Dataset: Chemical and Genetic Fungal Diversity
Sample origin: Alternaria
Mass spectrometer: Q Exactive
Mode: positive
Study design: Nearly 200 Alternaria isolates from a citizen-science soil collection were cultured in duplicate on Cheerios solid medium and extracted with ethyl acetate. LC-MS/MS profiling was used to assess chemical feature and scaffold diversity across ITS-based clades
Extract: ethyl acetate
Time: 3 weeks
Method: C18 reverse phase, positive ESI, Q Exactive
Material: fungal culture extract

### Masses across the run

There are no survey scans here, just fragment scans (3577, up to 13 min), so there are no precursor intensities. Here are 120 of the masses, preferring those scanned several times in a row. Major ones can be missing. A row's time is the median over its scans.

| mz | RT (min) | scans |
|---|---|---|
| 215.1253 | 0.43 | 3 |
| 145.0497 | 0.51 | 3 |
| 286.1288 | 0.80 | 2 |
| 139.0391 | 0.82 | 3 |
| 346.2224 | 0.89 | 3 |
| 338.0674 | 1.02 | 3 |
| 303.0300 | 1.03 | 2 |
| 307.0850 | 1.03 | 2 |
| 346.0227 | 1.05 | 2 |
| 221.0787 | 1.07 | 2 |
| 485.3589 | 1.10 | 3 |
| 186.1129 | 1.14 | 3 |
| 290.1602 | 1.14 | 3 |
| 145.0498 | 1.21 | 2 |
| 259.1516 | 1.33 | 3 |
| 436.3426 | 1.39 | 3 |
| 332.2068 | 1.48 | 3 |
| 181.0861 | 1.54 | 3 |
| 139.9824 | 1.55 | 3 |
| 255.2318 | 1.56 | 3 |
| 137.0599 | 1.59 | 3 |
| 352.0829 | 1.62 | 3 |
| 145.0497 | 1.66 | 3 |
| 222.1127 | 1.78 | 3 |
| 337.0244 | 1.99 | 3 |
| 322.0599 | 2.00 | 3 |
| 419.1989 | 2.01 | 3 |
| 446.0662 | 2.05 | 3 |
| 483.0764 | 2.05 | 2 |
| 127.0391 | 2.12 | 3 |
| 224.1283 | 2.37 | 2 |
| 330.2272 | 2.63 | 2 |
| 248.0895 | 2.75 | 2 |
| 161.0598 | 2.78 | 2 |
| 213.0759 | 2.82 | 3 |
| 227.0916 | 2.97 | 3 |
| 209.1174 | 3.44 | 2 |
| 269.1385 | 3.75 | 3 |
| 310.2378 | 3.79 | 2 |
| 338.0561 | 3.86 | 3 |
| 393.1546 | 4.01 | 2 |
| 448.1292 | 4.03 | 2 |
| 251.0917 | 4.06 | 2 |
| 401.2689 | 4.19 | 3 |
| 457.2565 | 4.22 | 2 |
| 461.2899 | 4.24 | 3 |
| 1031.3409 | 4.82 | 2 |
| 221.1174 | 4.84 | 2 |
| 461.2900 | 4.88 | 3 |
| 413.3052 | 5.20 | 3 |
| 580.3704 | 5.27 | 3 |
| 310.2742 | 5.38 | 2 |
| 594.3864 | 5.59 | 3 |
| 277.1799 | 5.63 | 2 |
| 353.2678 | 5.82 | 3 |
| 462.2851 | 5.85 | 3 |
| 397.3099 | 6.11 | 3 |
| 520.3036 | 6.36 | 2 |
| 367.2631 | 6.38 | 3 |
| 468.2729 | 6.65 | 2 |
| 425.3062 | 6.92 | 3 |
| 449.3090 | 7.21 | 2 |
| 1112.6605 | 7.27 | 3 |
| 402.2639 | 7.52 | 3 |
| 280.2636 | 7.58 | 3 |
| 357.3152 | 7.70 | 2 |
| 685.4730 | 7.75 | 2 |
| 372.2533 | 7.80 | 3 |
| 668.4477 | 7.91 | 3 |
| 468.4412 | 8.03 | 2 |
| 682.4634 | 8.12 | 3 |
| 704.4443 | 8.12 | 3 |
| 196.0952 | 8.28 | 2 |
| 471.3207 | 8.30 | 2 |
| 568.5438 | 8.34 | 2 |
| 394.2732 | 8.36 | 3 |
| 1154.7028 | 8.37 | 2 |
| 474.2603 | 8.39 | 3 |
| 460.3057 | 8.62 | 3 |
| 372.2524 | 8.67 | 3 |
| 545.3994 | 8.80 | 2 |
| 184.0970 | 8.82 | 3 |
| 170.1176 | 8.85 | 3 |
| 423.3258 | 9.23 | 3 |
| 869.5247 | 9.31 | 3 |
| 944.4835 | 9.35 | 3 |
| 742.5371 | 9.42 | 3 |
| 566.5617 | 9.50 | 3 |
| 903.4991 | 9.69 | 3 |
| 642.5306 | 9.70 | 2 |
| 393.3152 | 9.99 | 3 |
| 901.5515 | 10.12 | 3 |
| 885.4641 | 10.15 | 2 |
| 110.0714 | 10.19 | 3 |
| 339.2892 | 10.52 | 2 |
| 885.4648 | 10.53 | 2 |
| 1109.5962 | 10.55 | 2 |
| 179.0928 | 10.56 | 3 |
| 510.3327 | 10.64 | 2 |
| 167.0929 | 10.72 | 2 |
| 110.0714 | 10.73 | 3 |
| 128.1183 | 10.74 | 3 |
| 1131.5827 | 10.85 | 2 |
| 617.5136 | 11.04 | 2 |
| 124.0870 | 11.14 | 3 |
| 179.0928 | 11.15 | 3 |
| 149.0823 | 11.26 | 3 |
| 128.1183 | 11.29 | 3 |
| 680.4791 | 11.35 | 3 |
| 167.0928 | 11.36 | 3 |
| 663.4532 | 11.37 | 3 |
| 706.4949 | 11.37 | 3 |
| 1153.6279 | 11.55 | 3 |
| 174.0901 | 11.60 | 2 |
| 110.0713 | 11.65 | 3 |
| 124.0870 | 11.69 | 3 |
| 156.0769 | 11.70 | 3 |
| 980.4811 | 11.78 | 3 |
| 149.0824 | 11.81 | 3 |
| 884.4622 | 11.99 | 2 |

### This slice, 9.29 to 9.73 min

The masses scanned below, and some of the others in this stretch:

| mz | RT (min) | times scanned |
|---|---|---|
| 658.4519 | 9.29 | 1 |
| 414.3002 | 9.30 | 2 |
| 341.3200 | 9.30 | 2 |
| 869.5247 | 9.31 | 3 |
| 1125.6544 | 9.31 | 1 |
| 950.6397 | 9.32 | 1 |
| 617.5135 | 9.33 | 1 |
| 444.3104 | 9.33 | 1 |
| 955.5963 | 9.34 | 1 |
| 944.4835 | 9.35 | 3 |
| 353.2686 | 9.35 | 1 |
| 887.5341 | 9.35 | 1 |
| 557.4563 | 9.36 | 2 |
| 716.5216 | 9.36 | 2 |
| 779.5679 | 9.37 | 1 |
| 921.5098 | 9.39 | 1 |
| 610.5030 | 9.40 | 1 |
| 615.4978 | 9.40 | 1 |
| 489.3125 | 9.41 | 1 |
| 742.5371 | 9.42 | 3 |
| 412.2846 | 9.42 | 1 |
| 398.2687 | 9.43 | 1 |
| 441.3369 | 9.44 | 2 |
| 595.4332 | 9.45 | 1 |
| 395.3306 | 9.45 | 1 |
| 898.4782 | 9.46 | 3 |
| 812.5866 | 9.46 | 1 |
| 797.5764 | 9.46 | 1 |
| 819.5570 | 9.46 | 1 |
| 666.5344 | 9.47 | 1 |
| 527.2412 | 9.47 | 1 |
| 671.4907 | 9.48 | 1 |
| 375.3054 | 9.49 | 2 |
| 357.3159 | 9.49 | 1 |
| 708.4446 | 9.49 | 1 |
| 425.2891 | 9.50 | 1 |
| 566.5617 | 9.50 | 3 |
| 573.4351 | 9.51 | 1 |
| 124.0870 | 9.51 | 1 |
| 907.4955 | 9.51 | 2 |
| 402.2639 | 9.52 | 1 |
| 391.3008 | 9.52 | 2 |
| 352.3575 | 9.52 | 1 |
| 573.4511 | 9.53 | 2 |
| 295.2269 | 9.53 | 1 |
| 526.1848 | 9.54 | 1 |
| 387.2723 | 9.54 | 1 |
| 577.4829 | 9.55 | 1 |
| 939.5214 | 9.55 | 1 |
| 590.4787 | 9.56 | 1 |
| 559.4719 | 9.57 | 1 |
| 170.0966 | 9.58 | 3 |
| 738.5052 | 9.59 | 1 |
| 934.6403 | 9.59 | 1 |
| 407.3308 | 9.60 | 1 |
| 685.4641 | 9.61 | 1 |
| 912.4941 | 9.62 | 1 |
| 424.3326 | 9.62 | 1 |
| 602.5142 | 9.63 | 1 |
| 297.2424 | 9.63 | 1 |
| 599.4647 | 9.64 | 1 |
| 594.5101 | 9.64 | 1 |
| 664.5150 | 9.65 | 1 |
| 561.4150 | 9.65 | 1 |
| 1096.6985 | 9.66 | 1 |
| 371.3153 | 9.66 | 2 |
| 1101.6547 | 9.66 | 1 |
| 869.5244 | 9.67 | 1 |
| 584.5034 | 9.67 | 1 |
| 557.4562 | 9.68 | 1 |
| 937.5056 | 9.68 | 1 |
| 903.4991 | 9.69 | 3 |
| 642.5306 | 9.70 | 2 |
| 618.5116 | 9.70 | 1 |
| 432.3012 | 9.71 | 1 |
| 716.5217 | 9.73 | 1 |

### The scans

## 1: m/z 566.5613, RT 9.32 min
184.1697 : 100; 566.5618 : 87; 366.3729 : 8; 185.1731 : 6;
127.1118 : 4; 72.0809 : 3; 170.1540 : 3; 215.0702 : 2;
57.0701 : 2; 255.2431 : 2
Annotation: C35H72N3O2+; most likely C35H71N3O2 as [M+H]+. No structure assigned. Confidence 0.88. Likely class: Fatty Acyls.
Peak formulas, by exact mass:
  127.1118 = C8H15O+
  184.1697 = C11H22NO+
  366.3729 = C24H48NO+
  566.5618 = C35H72N3O2+ precursor
Possible structures for C35H71N3O2 [M+H]+ (probability):
  CCCCCCCCCCCCCCCCCCCC(=O)NCCCCNCCCNC(=O)CCCCCCC (in silico): 14%
  something else: 86%

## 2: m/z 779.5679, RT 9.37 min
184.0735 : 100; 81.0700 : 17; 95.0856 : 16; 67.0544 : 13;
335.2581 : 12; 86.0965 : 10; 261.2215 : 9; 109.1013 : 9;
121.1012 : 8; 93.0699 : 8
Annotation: Low-mass fragments fit 121.1012 C9H13+, 109.1013 C8H13+, 95.0856 C7H11+, 93.0699 C7H9+, 86.0965 C5H12N+, 81.0700 C6H9+, 67.0544 C5H7+. No formula scored well. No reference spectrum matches.

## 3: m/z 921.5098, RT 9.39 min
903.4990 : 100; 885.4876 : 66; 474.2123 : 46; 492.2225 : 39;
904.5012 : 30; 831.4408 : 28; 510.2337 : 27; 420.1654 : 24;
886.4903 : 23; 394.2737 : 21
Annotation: Losses from the precursor: H2O to 903.4990, 2 H2O to 885.4876. No formula scored well. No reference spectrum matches.

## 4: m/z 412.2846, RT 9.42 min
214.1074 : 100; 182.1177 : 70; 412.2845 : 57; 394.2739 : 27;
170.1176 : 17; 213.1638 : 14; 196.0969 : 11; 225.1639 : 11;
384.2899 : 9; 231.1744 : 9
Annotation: Ion formula C26H38NO3+; adduct and structure open. Confidence 0.99.
Peak formulas, by exact mass:
  170.1176 = C9H16NO2+
  182.1177 = C10H16NO2+
  196.0969 = C10H14NO3+
  213.1638 = C16H21+
  225.1639 = C17H21+
  231.1744 = C16H23O+
  384.2899 = C25H38NO2+ (CO lost)
  394.2739 = C26H36NO2+ (H2O lost)
  412.2845 = C26H38NO3+ precursor

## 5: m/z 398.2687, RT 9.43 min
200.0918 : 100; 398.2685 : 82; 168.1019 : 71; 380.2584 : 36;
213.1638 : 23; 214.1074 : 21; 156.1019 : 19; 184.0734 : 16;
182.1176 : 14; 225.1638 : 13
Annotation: Best ion formula, uncertain: C25H36NO3+. Confidence 0.59.
Peak formulas, by exact mass:
  156.1019 = C8H14NO2+
  168.1019 = C9H14NO2+
  182.1176 = C10H16NO2+
  213.1638 = C16H21+
  225.1638 = C17H21+
  380.2584 = C25H34NO2+ (H2O lost)
  398.2685 = C25H36NO3+ precursor
Possible structures (probability):
  CC1CC(C)C2C(C=CC(C3(C)OC3C)C2C(=O)C2=C(O)C(C(C)C)N(C)C2=O)C1 as [M+H-H2O]+: 14%
  CC=C(C)C1C(C)=CC2C=CCC(C)C2C1C(O)=C1C(=O)C(C(C)C)N(C)C1=O as [M+H]+ (in silico): 4%
  something else: 82%

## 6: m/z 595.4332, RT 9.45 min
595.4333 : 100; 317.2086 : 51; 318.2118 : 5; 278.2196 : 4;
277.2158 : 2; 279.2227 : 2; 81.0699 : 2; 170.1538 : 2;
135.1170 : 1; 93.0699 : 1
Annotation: C36H60NaO5+; most likely C36H60O5 as [M+Na]+. No structure assigned. Confidence 0.82.
Peak formulas, by exact mass:
  277.2158 = C18H29O2+
  317.2086 = C18H30NaO3+
  595.4333 = C36H60NaO5+ precursor

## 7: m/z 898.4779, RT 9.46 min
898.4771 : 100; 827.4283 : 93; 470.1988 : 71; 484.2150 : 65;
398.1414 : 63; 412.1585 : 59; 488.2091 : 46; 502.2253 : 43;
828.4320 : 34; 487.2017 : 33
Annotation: No formula scored well. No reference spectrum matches.

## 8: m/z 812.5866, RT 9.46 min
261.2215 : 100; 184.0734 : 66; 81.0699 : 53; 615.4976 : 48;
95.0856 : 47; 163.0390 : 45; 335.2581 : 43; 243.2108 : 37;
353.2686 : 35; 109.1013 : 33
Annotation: Low-mass fragments fit 109.1013 C8H13+, 95.0856 C7H11+, 81.0699 C6H9+. No formula scored well. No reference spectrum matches.

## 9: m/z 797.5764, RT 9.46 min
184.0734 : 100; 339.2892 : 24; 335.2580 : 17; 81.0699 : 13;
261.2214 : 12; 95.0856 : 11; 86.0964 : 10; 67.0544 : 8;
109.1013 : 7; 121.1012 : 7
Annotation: Best ion formula, uncertain: C42H83N2NaO8P+. Another ion of the same compound would help confirm this. Confidence 0.66.
Peak formulas, by exact mass:
  67.0544 = C5H7+
  81.0699 = C6H9+
  86.0964 = C5H12N+
  95.0856 = C7H11+
  109.1013 = C8H13+
  121.1012 = C9H13+
  261.2214 = C18H29O+

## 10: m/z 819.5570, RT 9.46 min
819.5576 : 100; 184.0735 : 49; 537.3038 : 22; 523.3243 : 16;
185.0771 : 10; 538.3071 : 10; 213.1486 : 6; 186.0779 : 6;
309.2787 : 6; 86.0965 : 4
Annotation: Low-mass fragments fit 86.0965 C5H12N+. No formula scored well. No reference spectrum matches.

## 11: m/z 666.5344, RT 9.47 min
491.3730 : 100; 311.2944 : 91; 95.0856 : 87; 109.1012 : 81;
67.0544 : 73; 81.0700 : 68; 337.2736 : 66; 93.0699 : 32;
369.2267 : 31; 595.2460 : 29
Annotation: Low-mass fragments fit 109.1012 C8H13+, 95.0856 C7H11+, 93.0699 C7H9+, 81.0700 C6H9+, 67.0544 C5H7+. No formula scored well. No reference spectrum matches.

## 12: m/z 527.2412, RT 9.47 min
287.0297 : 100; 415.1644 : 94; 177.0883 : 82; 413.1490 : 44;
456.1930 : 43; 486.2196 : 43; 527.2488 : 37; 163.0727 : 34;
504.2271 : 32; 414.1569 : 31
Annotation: No formula scored well. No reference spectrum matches.

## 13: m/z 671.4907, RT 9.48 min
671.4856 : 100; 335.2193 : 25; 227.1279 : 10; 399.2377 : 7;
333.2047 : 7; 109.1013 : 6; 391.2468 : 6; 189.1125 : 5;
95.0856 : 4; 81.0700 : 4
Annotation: Low-mass fragments fit 109.1013 C8H13+, 95.0856 C7H11+, 81.0700 C6H9+. No formula scored well. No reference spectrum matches.

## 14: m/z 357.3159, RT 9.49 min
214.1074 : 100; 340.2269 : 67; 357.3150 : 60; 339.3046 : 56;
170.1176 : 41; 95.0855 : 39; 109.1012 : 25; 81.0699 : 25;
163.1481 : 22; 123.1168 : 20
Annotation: C25H41O+; most likely C25H40O as [M+H]+. No structure assigned. Confidence 0.75.
Peak formulas, by exact mass:
  81.0699 = C6H9+
  95.0855 = C7H11+
  109.1012 = C8H13+
  123.1168 = C9H15+
  163.1481 = C12H19+
  339.3046 = C25H39+ (H2O lost)
  357.3150 = C25H41O+ precursor

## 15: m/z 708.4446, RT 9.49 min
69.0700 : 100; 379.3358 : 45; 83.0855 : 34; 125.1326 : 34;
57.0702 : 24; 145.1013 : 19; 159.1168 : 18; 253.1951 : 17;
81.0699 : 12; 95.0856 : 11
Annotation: Formula candidates: C35H67NO11P+, score 0.63; C37H62N3O10+, score 0.10. Assuming C35H67NO11P+: assigned ions: 379.3358 C28H43+, 253.1951 C19H25+, 159.1168 C12H15+, 145.1013 C11H13+, 125.1326 C9H17+, 95.0856 C7H11+, 83.0855 C6H11+, 81.0699 C6H9+, 69.0700 C5H9+, 57.0702 C4H9+. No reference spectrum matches.

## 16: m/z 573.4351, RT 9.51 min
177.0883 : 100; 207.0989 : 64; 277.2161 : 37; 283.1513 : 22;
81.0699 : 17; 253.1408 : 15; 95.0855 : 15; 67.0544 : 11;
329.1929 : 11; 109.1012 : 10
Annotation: Low-mass fragments fit 109.1012 C8H13+, 95.0855 C7H11+, 81.0699 C6H9+, 67.0544 C5H7+. No formula scored well. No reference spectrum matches.

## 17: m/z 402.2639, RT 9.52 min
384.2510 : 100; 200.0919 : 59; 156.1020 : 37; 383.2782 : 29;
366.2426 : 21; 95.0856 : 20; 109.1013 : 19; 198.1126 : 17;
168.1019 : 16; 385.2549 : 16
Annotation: C24H36NO4+; most likely C24H35NO4 as [M+H]+. No structure assigned. Confidence 0.96.
Peak formulas, by exact mass:
  95.0856 = C7H11+
  109.1013 = C8H13+
  156.1020 = C8H14NO2+
  168.1019 = C9H14NO2+
  198.1126 = C10H16NO3+
  200.0919 = C9H14NO4+
  366.2426 = C24H32NO2+ (2 H2O lost)

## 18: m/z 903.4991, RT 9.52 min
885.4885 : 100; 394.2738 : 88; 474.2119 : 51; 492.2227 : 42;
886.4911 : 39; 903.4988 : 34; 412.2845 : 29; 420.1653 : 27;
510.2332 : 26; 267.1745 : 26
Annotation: Losses from the precursor: H2O to 885.4885. No formula scored well. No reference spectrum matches.

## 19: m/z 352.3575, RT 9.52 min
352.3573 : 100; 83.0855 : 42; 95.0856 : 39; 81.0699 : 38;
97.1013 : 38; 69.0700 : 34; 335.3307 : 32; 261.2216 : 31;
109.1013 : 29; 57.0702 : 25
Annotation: C23H46NO+; most likely C23H45NO as [M+H]+. No structure assigned. Confidence 0.91. Likely class: Fatty Acyls.
Peak formulas, by exact mass:
  57.0702 = C4H9+
  69.0700 = C5H9+
  81.0699 = C6H9+
  83.0855 = C6H11+
  95.0856 = C7H11+
  97.1013 = C7H13+
  109.1013 = C8H13+
  335.3307 = C23H43O+ (NH3 lost)
  352.3573 = C23H46NO+ precursor

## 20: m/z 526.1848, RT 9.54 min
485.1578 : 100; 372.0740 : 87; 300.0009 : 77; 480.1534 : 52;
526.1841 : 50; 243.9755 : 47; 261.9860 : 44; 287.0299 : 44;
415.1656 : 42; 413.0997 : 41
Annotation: No formula scored well. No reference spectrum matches.

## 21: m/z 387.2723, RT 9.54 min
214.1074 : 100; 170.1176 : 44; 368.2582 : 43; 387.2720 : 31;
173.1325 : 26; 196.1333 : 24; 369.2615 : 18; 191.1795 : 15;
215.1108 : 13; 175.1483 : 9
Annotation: C24H36NO3+; most likely C24H35NO3 as [M+H]+. No structure assigned. What was isolated is the M+1 isotope of that ion. Confidence 0.85.

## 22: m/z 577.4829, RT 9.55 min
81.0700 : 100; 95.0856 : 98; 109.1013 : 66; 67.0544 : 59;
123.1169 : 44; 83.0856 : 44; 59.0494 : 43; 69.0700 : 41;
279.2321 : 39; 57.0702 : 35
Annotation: Best ion formula, uncertain: C36H65O5+. Confidence 0.90. Likely class: Glycerolipids. This scan alone may not settle the call.
Peak formulas, by exact mass:
  57.0702 = C4H9+
  59.0494 = C3H7O+
  67.0544 = C5H7+
  69.0700 = C5H9+
  81.0700 = C6H9+
  83.0856 = C6H11+
  95.0856 = C7H11+
  109.1013 = C8H13+
  123.1169 = C9H15+
  279.2321 = C18H31O2+

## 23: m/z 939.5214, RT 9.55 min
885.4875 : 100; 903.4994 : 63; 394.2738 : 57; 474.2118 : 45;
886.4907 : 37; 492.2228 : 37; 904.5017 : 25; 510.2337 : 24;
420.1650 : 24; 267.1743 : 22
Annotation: Losses from the precursor: 2 H2O to 903.4994, 3 H2O to 885.4875. No formula scored well. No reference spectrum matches.

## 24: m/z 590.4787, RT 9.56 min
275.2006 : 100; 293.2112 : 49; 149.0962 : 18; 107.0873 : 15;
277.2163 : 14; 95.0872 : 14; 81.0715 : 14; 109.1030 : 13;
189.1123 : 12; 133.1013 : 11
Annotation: C36H64NO5+; most likely C36H60O5 as [M+NH4]+. No structure assigned. This scan alone may not settle the call. Confidence 0.85.
Peak formulas, by exact mass:
  133.1013 = C10H13+
  149.0962 = C10H13O+
  189.1123 = C9H17O4+
  275.2006 = C18H27O2+
  277.2163 = C18H29O2+
  293.2112 = C18H29O3+

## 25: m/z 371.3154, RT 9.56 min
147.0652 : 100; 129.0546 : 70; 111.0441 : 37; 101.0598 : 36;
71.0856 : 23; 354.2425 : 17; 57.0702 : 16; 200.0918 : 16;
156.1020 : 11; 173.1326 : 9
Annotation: [M+H]+ of C22H42O4, probably Di(2-ethylhexyl) adipate, CCCCC(CC)COC(=O)CCCCC(=O)OCC(CC)CCCC. Confidence 0.86. Likely class: Fatty Acyls.
Peak formulas, by exact mass:
  57.0702 = C4H9+ from *CCCC
  71.0856 = C5H11+
  101.0598 = C5H9O2+
  111.0441 = C6H7O2+
  129.0546 = C6H9O3+
  147.0652 = C6H11O4+
  173.1326 = C13H17+
Possible structures for C22H42O4 [M+H]+ (probability):
  Di(2-ethylhexyl) adipate, CCCCC(CC)COC(=O)CCCCC(=O)OCC(CC)CCCC: 86%
  something else: 14%

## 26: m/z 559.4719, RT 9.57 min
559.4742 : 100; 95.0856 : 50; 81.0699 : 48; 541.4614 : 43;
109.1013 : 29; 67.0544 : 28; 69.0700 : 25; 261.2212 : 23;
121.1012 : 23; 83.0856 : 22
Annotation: Losses from the precursor: H2O to 541.4614. Low-mass fragments fit 121.1012 C9H13+, 109.1013 C8H13+, 95.0856 C7H11+, 83.0856 C6H11+, 81.0699 C6H9+, 69.0700 C5H9+, 67.0544 C5H7+. No formula scored well. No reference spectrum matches.

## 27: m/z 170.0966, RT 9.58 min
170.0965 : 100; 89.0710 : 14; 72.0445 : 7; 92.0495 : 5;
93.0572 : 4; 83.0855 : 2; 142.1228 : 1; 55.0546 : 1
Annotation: Ion formula C12H12N+; adduct and structure open.

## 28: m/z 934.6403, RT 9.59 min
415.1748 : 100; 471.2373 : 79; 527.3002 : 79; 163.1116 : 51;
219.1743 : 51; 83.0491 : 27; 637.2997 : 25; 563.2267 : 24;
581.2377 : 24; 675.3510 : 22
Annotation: [M+NH4]+ of C56H84O10, probably CC(C)(C)c1cc(CCC(=O)OCC(CO)(COC(=O)CCc2cc(C(C)(C)C)c(O)c(C(C)(C)C)c2)COC(=O)CCc2cc(C(C)(C)C)c(O)c(C(C)(C)C)c2)cc(C(C)(C)C)c1O. Confidence 0.75.
Peak formulas, by exact mass:
  83.0491 = C5H7O+
  163.1116 = C11H15O+
  219.1743 = C15H23O+ from *Cc1cc(C(C)(C)C)c(O)c(C(C)(C)C)c1
  415.1748 = C23H27O7+
  471.2373 = C27H35O7+
  527.3002 = C31H43O7+
  581.2377 = C32H37O10+
  637.2997 = C36H45O10+
Possible structures for C56H84O10 [M+NH4]+ (probability):
  CC(C)(C)c1cc(CCC(=O)OCC(CO)(COC(=O)CCc2cc(C(C)(C)C)c(O)c(C(C)(C)C)c2)COC(=O)CCc2cc(C(C)(C)C)c(O)c(C(C)(C)C)c2)cc(C(C)(C)C)c1O: 75%
  something else: 25%

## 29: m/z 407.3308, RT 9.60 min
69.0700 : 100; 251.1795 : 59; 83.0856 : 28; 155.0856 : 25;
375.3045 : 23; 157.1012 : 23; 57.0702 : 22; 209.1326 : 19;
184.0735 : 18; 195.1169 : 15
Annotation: Best ion formula, uncertain: C29H43O+. Confidence 0.59.
Peak formulas, by exact mass:
  57.0702 = C4H9+
  69.0700 = C5H9+
  83.0856 = C6H11+
  155.0856 = C12H11+
  157.1012 = C12H13+
  195.1169 = C15H15+
  209.1326 = C16H17+
  251.1795 = C19H23+
  375.3045 = C28H39+ (CH4O lost)
Possible structures for C29H46O3 [M+H-2H2O]+ (probability):
  COC1C=C2C(=CCC3(C)C2CCC3C(C)C=CC(C)C(C)C)C2(C)CCC(O)CC12O: 17%
  something else: 83%

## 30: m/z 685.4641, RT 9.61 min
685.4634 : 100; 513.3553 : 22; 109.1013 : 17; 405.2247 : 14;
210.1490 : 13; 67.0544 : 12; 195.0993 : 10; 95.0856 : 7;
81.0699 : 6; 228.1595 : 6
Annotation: Low-mass fragments fit 109.1013 C8H13+, 95.0856 C7H11+, 81.0699 C6H9+, 67.0544 C5H7+. No formula scored well. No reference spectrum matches.

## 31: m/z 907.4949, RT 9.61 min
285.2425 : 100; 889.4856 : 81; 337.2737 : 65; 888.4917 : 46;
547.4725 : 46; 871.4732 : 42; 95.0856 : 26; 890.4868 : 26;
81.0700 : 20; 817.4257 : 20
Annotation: Losses from the precursor: H2O to 889.4856, 2 H2O to 871.4732. Low-mass fragments fit 95.0856 C7H11+, 81.0700 C6H9+. No formula scored well. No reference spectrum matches.

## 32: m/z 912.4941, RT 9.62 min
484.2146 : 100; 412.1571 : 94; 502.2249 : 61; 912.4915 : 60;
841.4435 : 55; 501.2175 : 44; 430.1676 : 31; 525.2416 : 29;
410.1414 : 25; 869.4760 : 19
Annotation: No formula scored well. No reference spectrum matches.

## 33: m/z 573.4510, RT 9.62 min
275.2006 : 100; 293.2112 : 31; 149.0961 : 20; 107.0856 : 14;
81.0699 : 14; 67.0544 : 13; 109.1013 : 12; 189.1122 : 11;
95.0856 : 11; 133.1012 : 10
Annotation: Elutes with scan 6, and the two masses fit one molecule, C36H60O5, as [M+Na]+ there and [M+H]+ here. The ion is then C36H61O5+.
Peak formulas, by exact mass:
  67.0544 = C5H7+
  81.0699 = C6H9+
  95.0856 = C7H11+
  107.0856 = C8H11+
  109.1013 = C8H13+
  133.1012 = C10H13+
  149.0961 = C10H13O+
  189.1122 = C9H17O4+
  275.2006 = C18H27O2+
  293.2112 = C18H29O3+

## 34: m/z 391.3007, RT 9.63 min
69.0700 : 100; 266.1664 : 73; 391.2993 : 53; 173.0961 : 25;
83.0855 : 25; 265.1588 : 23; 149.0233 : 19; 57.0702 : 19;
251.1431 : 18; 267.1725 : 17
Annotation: Low-mass fragments fit 83.0855 C6H11+, 69.0700 C5H9+, 57.0702 C4H9+. Formula candidates: C28H39O+, score 0.33. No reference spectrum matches.

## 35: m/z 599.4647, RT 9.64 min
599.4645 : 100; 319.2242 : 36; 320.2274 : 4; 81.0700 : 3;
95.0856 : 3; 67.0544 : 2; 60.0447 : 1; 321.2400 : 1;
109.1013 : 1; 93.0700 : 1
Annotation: Best ion formula, uncertain: C36H64NaO5+.
Peak formulas, by exact mass:
  67.0544 = C5H7+
  81.0700 = C6H9+
  95.0856 = C7H11+
  319.2242 = C18H32NaO3+
  599.4645 = C36H64NaO5+ precursor

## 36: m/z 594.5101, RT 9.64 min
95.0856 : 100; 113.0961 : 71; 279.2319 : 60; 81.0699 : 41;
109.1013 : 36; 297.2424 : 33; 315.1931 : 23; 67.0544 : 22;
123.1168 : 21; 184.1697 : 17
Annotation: Tentatively the lipid FA 36:4;O3 (C36H64O5, [M+NH4]+). Confidence 0.52.
Peak formulas, by exact mass:
  67.0544 = C5H7+
  81.0699 = C6H9+
  95.0856 = C7H11+
  109.1013 = C8H13+
  113.0961 = C7H13O+
  123.1168 = C9H15+
  184.1697 = C11H22NO+
  279.2319 = C18H31O2+
  297.2424 = C18H33O3+

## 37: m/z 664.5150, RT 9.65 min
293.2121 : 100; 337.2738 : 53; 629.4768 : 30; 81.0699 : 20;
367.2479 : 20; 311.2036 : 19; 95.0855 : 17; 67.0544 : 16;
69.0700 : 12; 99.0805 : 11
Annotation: C39H70NO7+; most likely C39H66O7 as [M+NH4]+. No structure assigned. This scan alone may not settle the call. Confidence 0.75.
Peak formulas, by exact mass:
  67.0544 = C5H7+
  69.0700 = C5H9+
  81.0699 = C6H9+
  95.0855 = C7H11+
  99.0805 = C6H11O+
  293.2121 = C18H29O3+
  337.2738 = C21H37O3+
  367.2479 = C21H35O5+
  629.4768 = C39H65O6+ (H2O + NH3 lost)

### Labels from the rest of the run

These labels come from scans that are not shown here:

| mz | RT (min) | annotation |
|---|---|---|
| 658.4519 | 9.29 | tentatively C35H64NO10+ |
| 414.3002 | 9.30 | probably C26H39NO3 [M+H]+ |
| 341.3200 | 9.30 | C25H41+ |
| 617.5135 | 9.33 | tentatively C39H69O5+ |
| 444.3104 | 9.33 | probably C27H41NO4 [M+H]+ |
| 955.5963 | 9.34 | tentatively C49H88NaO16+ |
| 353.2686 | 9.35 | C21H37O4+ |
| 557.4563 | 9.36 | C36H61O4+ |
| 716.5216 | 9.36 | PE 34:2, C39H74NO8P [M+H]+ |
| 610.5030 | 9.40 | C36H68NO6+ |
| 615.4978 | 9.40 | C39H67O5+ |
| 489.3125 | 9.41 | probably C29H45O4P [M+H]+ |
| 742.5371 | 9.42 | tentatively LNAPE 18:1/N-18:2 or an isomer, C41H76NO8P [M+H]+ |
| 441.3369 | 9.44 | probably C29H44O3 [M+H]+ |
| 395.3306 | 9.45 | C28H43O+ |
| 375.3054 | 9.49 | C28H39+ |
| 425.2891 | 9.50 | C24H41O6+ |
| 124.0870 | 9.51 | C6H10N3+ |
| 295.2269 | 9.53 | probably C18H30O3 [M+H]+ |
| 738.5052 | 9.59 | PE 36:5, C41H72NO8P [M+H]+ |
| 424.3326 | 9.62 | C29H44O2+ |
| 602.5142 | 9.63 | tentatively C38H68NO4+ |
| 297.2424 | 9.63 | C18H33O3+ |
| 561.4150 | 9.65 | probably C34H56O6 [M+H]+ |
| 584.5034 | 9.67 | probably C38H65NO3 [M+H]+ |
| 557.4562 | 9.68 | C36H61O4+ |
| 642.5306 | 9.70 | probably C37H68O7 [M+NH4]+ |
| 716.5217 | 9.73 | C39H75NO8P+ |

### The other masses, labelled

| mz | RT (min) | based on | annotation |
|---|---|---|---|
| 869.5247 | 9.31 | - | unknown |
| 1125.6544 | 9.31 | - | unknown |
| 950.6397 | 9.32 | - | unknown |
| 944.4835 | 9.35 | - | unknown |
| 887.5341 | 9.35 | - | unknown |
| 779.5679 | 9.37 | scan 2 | unknown |
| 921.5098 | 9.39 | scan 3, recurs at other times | unknown (perhaps background, or a peak's tail) |
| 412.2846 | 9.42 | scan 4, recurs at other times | C26H38NO3+ (perhaps background, or a peak's tail) |
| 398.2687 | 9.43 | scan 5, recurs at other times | tentatively C25H36NO3+ (perhaps background, or a peak's tail) |
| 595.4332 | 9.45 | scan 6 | probably C36H60O5 [M+Na]+ |
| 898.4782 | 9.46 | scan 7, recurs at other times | unknown (perhaps background, or a peak's tail) |
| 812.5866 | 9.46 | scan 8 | unknown |
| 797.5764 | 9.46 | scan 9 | tentatively C42H83N2NaO8P+ |
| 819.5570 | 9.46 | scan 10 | unknown |
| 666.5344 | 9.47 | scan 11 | unknown |
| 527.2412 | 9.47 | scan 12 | unknown |
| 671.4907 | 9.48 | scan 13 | unknown |
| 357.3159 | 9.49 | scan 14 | probably C25H40O [M+H]+ |
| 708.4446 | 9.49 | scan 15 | unknown |
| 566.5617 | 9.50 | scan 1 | probably C35H71N3O2 [M+H]+ |
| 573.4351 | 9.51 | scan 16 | unknown |
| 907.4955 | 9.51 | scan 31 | unknown |
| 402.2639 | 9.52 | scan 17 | probably C24H35NO4 [M+H]+ |
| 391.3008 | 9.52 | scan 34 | unknown |
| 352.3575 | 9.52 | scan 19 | probably C23H45NO [M+H]+ |
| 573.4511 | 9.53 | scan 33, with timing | probably [M+H]+ of the molecule that gives 590.4787 (C36H60O5) |
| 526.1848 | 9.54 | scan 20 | unknown |
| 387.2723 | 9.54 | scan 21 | perhaps an isotope peak of C24H36NO3+ |
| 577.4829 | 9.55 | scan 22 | tentatively C36H65O5+ |
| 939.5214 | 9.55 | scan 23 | unknown |
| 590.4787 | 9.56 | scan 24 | probably C36H60O5 [M+NH4]+ |
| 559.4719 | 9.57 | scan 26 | unknown |
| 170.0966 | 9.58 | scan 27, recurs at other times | probably C12H12N+ (perhaps background, or a peak's tail) |
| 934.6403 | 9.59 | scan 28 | likely CC(C)(C)c1cc(CCC(=O)OCC(CO)(COC(=O)CCc2cc(C(C)(C)C)c(O)c(C(C)(C)C)c2)COC(=O)CCc2cc(C(C)(C)C)c(O)c(C(C)(C)C)c2)cc(C(C)(C)C)c1O, C56H84O10 [M+NH4]+, usually a lab contaminant |
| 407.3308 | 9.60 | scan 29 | tentatively C29H43O+ |
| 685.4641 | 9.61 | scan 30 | unknown |
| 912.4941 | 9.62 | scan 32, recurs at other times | unknown (perhaps background, or a peak's tail) |
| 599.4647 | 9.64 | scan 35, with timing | probably [M+Na]+ of the molecule that gives 594.5101 (tentatively FA 36:4;O3) |
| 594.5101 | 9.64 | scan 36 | tentatively FA 36:4;O3, C36H64O5 [M+NH4]+ |
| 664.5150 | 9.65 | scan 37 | probably C39H66O7 [M+NH4]+ |
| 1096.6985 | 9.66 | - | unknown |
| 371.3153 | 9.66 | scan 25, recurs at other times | likely Di(2-ethylhexyl) adipate, C22H42O4 [M+H]+, usually a lab contaminant (perhaps background, or a peak's tail) |
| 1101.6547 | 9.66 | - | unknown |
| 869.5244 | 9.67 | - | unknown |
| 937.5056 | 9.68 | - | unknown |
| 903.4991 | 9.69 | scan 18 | unknown |
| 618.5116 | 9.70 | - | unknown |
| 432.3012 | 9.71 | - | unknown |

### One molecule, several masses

- At 9.56 min, 2 masses probably come from one molecule, C36H60O5: 590.4787 [M+NH4]+ and 573.4511 [M+H]+.
- At 9.64 min, 2 masses probably come from one molecule, tentatively FA 36:4;O3 (C36H64O5): 594.5101 [M+NH4]+ and 599.4647 [M+Na]+.